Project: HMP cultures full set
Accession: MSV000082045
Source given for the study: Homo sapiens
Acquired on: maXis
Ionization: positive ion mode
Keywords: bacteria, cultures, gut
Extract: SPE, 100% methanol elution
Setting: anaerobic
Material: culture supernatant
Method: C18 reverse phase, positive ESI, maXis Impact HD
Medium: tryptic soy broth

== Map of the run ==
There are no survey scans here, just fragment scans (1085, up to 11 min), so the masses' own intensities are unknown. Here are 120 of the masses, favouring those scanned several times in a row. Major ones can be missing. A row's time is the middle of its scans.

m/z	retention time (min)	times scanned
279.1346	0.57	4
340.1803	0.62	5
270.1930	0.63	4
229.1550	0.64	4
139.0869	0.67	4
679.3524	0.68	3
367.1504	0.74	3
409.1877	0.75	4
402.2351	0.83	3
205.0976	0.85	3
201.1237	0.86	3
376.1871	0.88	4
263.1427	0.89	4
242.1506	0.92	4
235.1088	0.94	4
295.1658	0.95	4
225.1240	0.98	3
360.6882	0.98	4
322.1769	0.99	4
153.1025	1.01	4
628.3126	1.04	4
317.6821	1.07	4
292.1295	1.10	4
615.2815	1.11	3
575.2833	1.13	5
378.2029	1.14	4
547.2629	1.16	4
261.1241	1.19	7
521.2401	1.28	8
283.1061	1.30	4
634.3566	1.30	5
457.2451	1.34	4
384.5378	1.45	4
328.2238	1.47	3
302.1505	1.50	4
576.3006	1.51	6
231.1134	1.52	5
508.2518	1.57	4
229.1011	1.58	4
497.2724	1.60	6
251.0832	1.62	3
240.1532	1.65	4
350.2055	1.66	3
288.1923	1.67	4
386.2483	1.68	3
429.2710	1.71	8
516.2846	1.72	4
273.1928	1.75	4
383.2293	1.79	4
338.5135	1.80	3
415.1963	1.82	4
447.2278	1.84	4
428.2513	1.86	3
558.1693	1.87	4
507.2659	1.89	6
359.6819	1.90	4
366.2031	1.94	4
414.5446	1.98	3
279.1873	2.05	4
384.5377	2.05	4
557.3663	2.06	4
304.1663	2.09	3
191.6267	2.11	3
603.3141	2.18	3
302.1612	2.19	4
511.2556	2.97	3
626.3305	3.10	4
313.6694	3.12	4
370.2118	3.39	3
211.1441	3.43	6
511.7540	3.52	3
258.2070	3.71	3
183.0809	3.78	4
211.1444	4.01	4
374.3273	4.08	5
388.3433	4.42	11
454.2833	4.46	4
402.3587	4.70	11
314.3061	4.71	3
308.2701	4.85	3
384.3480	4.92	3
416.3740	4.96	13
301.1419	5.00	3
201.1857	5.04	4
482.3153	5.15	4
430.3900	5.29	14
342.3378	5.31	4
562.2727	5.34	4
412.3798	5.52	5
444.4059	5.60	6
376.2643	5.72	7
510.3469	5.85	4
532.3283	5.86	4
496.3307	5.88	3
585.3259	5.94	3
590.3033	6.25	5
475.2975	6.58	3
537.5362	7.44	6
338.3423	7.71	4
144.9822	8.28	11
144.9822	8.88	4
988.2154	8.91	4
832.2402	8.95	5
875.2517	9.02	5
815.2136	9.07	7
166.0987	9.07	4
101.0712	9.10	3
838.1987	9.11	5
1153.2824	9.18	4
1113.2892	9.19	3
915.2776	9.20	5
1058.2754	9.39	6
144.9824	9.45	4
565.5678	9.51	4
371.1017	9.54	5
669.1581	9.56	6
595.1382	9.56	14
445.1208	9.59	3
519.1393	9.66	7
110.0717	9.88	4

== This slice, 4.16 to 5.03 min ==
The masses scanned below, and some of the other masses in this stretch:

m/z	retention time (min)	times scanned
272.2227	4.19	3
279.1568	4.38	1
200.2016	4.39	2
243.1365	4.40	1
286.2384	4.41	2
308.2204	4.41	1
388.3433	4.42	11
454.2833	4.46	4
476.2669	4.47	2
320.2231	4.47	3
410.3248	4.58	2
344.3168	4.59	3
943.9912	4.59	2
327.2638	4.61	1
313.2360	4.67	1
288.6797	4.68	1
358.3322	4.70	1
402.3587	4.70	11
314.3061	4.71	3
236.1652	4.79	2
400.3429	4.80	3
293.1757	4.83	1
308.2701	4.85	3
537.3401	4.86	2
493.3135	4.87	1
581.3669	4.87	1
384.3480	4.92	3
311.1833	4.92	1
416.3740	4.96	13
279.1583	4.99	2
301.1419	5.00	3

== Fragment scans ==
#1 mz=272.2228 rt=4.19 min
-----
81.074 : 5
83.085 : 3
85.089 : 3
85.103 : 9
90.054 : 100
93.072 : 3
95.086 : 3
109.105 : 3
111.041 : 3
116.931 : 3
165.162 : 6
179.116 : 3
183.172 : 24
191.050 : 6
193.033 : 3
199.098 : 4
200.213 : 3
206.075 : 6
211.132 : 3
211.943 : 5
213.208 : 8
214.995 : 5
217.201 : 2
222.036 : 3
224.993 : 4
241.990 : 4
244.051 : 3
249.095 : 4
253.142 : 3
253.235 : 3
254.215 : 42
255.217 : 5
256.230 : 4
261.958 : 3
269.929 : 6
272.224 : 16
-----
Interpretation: Likely formula C15H29NO3 ([M+H]+, ion C15H30NO3+). Likely class: Carboxylic acids and derivatives.
Peak assignments: 272.224 = C15H30NO3+ (precursor); 90.054 = C3H8NO2+
Structure candidates for C15H29NO3 [M+H]+, most likely first: 3-(dodecanoylamino)propanoic acid, CCCCCCCCCCCC(=O)NCCC(=O)O 38%; 2-(dodecanoylamino)propanoic acid, CCCCCCCCCCCC(=O)NC(C)C(=O)O 4%; N-Dodecanoyl-N-methylglycine, CCCCCCCCCCCC(=O)N(C)CC(=O)O 4%; something else 54%

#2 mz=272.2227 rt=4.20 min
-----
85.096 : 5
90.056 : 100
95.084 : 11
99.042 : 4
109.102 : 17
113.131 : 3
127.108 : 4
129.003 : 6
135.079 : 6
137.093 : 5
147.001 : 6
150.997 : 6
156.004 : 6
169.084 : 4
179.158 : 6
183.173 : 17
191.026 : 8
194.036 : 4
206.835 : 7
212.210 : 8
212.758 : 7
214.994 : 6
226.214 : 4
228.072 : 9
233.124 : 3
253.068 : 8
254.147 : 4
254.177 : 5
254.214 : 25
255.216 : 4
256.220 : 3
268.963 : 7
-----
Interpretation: Likely formula C15H29NO3 ([M+H]+, ion C15H30NO3+). Likely class: Carboxylic acids and derivatives.
Peak assignments: 109.102 = C8H13+; 90.056 = C3H8NO2+

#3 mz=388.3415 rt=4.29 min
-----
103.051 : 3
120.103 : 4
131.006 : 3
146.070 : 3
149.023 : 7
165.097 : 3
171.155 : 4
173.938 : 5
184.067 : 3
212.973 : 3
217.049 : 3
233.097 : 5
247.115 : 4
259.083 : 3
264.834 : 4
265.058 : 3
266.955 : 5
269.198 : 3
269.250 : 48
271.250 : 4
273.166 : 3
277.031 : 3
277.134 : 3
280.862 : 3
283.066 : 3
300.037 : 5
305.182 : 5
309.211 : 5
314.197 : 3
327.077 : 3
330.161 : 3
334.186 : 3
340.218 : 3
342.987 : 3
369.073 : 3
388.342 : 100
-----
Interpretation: Tentative composition C22H46NO4+.
Peak assignments: 388.342 = C22H46NO4+ (precursor); 269.250 = C17H33O2+; 120.103 = C5H14NO2+

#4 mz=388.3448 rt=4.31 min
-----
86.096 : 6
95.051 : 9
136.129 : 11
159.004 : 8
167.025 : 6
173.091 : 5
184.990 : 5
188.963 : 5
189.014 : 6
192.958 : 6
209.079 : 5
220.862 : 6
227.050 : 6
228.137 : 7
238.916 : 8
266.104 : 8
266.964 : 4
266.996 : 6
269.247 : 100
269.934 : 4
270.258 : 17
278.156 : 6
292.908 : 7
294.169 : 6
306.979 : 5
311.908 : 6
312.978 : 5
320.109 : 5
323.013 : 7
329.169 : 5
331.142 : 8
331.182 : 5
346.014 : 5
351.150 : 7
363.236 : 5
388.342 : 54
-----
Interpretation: Tentative composition C22H46NO4+. A better scan would help confirm this.
Peak assignments: 388.342 = C22H46NO4+ (precursor); 269.247 = C17H33O2+; 86.096 = C5H12N+

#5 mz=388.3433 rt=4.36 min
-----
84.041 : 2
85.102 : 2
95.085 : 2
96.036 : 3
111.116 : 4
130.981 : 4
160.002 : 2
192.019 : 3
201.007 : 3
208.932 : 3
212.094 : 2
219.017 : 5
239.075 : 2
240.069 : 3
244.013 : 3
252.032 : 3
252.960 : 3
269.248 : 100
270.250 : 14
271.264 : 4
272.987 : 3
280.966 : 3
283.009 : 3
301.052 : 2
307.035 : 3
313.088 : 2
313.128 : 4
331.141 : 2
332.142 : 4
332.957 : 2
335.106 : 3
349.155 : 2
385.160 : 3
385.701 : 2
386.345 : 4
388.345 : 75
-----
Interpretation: Tentative composition C22H46NO4+. A better scan would help confirm this.
Peak assignments: 388.345 = C22H46NO4+ (precursor); 271.264 = C17H35O2+; 269.248 = C17H33O2+

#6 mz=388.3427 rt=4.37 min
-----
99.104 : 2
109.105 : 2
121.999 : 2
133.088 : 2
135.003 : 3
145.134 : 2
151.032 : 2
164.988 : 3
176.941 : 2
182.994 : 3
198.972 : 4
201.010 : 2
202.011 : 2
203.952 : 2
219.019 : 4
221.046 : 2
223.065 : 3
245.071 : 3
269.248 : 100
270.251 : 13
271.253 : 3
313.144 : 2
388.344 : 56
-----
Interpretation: Tentative composition C22H46NO4+. A better scan would help confirm this.
Peak assignments: 388.344 = C22H46NO4+ (precursor); 269.248 = C17H33O2+

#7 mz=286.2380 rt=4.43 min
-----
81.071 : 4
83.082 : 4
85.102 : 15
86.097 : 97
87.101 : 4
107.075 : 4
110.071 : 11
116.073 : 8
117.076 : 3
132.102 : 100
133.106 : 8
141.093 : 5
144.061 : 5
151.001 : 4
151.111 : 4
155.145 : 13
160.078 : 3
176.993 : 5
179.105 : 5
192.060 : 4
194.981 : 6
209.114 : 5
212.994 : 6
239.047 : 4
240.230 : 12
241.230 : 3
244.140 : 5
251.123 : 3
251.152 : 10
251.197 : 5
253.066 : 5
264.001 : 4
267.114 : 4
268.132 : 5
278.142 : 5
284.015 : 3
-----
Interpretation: Likely formula C16H31NO3 ([M+H]+, ion C16H32NO3+). Likely class: Carboxylic acids and derivatives.
Peak assignments: 132.102 = C6H14NO2+; 86.097 = C5H12N+; 85.102 = C6H13+

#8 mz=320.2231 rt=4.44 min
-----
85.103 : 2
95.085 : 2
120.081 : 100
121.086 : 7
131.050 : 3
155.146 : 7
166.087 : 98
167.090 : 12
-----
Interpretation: [M+H]+, C19H29NO3, CCCCCCCCCC(=O)NC(Cc1ccccc1)C(=O)O, Phe-C10:0 [level 2].
Peak assignments: 166.087 = C9H12NO2+ (piece *NC(Cc1ccccc1)C(=O)O); 131.050 = C9H7O+; 120.081 = C8H10N+ phenylalanine immonium; 95.085 = C7H11+

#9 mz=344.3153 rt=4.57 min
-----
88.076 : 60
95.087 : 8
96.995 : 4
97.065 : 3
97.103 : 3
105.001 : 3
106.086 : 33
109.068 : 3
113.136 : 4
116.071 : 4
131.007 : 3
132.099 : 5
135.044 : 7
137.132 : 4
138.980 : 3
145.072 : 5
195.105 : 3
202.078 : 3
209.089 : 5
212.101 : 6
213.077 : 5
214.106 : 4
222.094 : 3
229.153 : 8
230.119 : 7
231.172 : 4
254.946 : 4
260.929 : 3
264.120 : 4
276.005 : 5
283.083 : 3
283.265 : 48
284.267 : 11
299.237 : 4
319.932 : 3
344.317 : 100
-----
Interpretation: Likely formula C20H41NO3 ([M+H]+, ion C20H42NO3+). Likely class: Fatty Acyls.
Peak assignments: 344.317 = C20H42NO3+ (precursor); 283.265 = C18H35O2+; 137.132 = C10H17+; 116.071 = C5H10NO2+; 106.086 = C4H12NO2+; 97.065 = C6H9O+; 95.087 = C7H11+; 88.076 = C4H10NO+
Structure candidates for C20H41NO3 [M+H]+, most likely first: N,N-bis(2-hydroxyethyl)hexadecanamide, CCCCCCCCCCCCCCCC(=O)N(CCO)CCO 38%; something else 62%

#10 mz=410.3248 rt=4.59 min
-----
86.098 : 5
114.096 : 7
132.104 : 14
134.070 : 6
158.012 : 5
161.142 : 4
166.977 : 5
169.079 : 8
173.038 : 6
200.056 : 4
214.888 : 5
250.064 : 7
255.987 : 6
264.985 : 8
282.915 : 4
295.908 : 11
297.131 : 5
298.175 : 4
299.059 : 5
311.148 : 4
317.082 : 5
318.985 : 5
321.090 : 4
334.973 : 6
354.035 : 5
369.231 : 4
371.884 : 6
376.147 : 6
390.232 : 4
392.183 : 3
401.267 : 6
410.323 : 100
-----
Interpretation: Ion formula C22H45NNaO4+; adduct and structure open. This ion alone may not settle the call.

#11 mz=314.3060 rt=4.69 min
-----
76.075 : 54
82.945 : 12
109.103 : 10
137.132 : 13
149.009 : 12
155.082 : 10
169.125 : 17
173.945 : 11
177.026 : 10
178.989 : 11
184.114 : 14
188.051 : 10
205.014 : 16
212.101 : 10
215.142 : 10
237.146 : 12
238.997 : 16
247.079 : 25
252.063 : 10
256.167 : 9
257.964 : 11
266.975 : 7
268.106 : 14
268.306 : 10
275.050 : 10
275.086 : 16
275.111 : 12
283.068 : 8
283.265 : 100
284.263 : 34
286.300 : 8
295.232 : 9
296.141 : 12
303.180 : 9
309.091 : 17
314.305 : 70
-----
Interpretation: Ion formula C19H40NO2+; adduct and structure open. Much of the strong signal is not assigned to this ion.

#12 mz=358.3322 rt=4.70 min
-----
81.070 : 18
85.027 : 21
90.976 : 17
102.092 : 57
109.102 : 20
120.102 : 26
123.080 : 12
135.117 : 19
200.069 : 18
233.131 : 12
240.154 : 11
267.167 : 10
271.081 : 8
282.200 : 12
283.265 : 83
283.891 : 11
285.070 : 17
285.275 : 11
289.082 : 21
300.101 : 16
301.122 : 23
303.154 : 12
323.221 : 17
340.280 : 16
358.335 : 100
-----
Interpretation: Tentative composition C21H44NO3+.

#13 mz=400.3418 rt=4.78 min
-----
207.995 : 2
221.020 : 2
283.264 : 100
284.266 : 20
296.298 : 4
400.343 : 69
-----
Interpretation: Ion formula C23H46NO4+; adduct and structure open. A better scan would help confirm this.
Peak assignments: 400.343 = C23H46NO4+ (precursor); 283.264 = C18H35O2+

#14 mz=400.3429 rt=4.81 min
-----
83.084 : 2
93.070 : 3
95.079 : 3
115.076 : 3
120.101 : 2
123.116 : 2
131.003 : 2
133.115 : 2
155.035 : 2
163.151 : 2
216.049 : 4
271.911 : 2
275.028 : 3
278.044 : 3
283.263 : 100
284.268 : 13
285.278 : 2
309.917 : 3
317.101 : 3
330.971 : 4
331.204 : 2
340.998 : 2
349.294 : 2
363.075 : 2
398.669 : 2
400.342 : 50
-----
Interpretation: Ion formula C23H46NO4+; adduct and structure open.
Peak assignments: 400.342 = C23H46NO4+ (precursor); 283.263 = C18H35O2+

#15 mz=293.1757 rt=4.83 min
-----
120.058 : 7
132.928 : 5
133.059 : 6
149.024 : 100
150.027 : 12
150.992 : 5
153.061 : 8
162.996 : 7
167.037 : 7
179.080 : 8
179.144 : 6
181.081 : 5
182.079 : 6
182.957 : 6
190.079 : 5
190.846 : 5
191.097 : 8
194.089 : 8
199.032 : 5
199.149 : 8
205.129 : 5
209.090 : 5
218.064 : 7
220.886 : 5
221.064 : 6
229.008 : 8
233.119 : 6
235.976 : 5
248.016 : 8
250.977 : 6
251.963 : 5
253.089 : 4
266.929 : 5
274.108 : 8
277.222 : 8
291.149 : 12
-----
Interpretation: Tentative composition C17H25O4+. Likely class: Benzene and substituted derivatives.
Peak assignments: 199.149 = C15H19+; 179.144 = C12H19O+; 149.024 = C8H5O3+
Structure candidates for C17H24O4 [M+H]+, most likely first: monoisononyl phthalate, CC(C)CCCCCCOC(=O)c1ccccc1C(=O)O 9%; 2-nonoxycarbonylbenzoic acid, CCCCCCCCCOC(=O)c1ccccc1C(=O)O 3%; something else 88%

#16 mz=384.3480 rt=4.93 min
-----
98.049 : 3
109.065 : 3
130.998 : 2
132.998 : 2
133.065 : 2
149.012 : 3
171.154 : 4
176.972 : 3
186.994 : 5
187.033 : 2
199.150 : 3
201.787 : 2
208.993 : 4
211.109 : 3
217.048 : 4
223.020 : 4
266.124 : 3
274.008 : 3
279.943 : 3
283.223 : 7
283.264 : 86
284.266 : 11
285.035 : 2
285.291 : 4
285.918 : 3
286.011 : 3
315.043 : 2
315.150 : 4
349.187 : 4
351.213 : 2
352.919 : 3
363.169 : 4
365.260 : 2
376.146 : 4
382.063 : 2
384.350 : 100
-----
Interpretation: Tentative composition C23H46NO3+.
Peak assignments: 384.350 = C23H46NO3+ (precursor); 283.264 = C18H35O2+

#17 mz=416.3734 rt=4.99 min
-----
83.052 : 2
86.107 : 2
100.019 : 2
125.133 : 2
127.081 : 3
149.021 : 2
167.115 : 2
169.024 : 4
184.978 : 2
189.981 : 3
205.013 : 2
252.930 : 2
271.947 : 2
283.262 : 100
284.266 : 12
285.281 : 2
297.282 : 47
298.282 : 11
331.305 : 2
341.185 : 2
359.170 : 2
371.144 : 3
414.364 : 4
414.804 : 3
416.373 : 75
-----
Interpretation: Tentative composition C24H50NO4+. A better scan would help confirm this.
Peak assignments: 416.373 = C24H50NO4+ (precursor); 283.262 = C18H35O2+

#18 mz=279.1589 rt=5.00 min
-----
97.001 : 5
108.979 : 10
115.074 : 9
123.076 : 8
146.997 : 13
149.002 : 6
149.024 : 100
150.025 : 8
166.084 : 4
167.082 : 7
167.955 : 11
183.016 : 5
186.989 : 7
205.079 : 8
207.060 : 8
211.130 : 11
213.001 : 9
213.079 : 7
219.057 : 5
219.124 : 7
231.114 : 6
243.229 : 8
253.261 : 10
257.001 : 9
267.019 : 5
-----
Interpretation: Likely formula C16H22O4 ([M+H]+, ion C16H23O4+). Likely class: Benzene and substituted derivatives.
Peak assignments: 149.024 = C8H5O3+
Structure candidates for C16H22O4 [M+H]+, most likely first: Dibutyl phthalate, CCCCOC(=O)c1ccccc1C(=O)OCCCC 10%; Octyl hydrogen phthalate, CCCCCCCCOC(=O)c1ccccc1C(=O)O 3%; something else 87%

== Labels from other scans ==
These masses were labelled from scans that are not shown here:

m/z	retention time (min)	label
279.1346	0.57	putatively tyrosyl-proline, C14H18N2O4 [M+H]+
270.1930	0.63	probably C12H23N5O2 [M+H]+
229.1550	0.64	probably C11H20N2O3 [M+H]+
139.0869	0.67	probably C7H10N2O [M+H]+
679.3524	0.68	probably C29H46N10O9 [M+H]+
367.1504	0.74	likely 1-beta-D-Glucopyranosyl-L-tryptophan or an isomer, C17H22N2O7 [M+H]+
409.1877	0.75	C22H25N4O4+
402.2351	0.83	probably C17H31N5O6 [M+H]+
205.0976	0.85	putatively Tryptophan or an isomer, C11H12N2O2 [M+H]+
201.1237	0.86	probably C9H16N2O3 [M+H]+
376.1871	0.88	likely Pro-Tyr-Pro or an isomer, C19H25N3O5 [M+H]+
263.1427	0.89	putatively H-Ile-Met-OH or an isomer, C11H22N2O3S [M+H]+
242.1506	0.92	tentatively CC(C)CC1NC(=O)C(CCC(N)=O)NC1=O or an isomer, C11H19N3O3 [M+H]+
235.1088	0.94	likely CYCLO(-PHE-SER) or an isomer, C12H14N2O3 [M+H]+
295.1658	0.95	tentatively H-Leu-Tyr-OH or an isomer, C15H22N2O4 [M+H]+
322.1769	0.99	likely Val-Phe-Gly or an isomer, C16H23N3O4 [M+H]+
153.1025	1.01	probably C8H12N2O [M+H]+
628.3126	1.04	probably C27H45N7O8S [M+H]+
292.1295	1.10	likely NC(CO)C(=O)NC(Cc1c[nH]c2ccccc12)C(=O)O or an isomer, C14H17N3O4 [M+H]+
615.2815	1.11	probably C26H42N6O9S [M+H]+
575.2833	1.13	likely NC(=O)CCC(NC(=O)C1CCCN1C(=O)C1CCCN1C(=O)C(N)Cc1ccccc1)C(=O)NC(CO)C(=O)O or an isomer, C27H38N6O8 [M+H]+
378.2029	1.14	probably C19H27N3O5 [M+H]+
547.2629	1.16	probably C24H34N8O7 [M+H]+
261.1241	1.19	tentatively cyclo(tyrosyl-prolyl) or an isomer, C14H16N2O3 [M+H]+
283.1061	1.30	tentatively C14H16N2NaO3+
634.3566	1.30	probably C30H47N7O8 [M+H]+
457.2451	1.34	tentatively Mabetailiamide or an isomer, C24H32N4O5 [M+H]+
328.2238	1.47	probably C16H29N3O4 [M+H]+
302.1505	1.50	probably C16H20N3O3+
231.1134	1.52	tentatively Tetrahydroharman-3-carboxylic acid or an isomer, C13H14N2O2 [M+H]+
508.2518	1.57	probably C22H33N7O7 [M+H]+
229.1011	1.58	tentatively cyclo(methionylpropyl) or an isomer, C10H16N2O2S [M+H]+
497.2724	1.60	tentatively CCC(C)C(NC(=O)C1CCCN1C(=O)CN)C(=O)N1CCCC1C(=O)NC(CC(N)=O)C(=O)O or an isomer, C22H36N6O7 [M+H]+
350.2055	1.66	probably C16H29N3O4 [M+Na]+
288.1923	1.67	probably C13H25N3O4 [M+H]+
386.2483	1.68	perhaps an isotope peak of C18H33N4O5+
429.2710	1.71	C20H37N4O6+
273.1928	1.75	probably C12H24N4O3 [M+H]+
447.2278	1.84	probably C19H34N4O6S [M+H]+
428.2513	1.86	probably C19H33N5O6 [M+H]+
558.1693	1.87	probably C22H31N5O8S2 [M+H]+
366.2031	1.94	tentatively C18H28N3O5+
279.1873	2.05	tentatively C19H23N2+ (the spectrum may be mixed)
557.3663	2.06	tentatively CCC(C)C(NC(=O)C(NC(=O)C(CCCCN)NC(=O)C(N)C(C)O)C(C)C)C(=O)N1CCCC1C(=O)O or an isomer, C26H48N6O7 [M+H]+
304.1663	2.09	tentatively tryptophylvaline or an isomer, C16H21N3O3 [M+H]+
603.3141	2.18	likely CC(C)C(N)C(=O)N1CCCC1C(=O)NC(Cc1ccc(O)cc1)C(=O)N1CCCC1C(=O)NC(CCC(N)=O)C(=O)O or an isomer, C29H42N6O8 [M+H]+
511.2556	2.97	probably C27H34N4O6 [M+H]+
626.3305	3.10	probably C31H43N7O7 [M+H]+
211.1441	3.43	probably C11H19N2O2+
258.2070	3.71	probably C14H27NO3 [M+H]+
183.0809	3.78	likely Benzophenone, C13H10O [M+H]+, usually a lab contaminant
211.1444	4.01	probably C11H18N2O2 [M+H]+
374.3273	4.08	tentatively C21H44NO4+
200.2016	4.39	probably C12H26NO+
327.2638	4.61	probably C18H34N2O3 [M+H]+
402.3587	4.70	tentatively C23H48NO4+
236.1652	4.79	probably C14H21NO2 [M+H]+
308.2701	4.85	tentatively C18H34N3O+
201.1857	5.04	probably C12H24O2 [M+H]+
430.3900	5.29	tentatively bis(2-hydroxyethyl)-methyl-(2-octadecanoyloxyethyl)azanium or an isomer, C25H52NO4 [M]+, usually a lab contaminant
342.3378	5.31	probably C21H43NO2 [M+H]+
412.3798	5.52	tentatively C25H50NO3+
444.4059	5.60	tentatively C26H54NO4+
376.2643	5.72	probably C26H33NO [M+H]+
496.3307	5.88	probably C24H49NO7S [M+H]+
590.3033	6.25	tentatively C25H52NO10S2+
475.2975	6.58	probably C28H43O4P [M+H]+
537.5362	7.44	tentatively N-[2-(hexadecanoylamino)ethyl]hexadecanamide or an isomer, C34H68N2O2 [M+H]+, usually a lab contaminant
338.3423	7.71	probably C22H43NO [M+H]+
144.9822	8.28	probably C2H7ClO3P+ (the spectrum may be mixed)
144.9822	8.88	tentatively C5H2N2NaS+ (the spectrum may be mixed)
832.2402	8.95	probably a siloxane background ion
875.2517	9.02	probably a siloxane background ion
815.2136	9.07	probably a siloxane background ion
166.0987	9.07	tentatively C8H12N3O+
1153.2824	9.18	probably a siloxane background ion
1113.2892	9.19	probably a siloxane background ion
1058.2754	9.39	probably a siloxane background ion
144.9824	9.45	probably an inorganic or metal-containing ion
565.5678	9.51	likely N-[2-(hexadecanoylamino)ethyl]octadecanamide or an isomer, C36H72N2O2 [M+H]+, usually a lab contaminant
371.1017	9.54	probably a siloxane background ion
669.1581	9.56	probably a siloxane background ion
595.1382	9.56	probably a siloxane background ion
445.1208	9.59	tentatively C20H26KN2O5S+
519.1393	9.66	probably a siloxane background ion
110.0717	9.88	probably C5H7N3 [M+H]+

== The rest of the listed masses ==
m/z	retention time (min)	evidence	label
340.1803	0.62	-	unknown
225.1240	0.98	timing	probably [M+H-NH3]+ of the molecule that gives 242.1506 (tentatively CC(C)CC1NC(=O)C(CCC(N)=O)NC1=O or an isomer)
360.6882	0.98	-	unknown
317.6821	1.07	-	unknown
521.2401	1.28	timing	probably [2M+H]+ of the molecule that gives 261.1241 (tentatively cyclo(tyrosyl-prolyl) or an isomer)
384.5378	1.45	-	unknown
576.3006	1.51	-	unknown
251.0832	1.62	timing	probably [M+Na]+ of the molecule that gives 229.1011 (tentatively cyclo(methionylpropyl) or an isomer)
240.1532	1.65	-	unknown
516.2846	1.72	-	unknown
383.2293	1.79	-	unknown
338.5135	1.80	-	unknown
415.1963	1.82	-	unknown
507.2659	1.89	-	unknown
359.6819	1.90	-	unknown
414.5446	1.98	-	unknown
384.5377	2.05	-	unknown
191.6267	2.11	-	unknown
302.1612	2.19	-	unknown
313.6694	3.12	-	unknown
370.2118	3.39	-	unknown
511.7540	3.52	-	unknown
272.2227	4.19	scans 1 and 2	probably C15H29NO3 [M+H]+
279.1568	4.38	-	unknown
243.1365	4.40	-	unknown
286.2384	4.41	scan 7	probably C16H31NO3 [M+H]+
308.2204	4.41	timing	probably [M+Na]+ of the molecule that gives 286.2384 (C16H31NO3)
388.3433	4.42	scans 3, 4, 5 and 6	tentatively C22H46NO4+
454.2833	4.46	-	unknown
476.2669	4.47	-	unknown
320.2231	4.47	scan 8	putatively Phe-C10:0, C19H29NO3 [M+H]+
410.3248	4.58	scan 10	probably C22H45NNaO4+
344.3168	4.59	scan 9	probably C20H41NO3 [M+H]+
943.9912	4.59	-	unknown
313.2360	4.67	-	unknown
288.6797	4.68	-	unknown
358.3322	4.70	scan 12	tentatively C21H44NO3+
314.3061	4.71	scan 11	probably C19H40NO2+ (the spectrum may be mixed)
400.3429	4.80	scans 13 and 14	probably C23H46NO4+
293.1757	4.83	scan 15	tentatively C17H25O4+
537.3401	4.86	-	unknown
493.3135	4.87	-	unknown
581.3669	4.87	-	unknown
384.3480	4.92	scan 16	tentatively C23H46NO3+
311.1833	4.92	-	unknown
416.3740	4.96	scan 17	tentatively C24H50NO4+
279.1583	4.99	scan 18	probably C16H22O4 [M+H]+
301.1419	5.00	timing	probably [M+Na]+ of the molecule that gives 279.1583 (C16H22O4)
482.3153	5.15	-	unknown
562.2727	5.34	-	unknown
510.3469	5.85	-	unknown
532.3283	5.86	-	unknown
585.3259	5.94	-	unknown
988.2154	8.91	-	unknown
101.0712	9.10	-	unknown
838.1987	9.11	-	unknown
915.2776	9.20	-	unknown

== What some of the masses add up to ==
- At 0.92 min, 2 masses probably come from one molecule, tentatively CC(C)CC1NC(=O)C(CCC(N)=O)NC1=O or an isomer (C11H19N3O3): 242.1506 [M+H]+ and 225.1240 [M+H-NH3]+.
- At 1.19 min, 2 masses probably come from one molecule, tentatively cyclo(tyrosyl-prolyl) or an isomer (C14H16N2O3): 261.1241 [M+H]+ and 521.2401 [2M+H]+.
- At 1.58 min, 2 masses probably come from one molecule, tentatively cyclo(methionylpropyl) or an isomer (C10H16N2O2S): 229.1011 [M+H]+ and 251.0832 [M+Na]+.
- At 4.41 min, 2 masses probably come from one molecule, C16H31NO3: 286.2384 [M+H]+ and 308.2204 [M+Na]+.
- At 4.99 min, 2 masses probably come from one molecule, C16H22O4: 279.1583 [M+H]+ and 301.1419 [M+Na]+.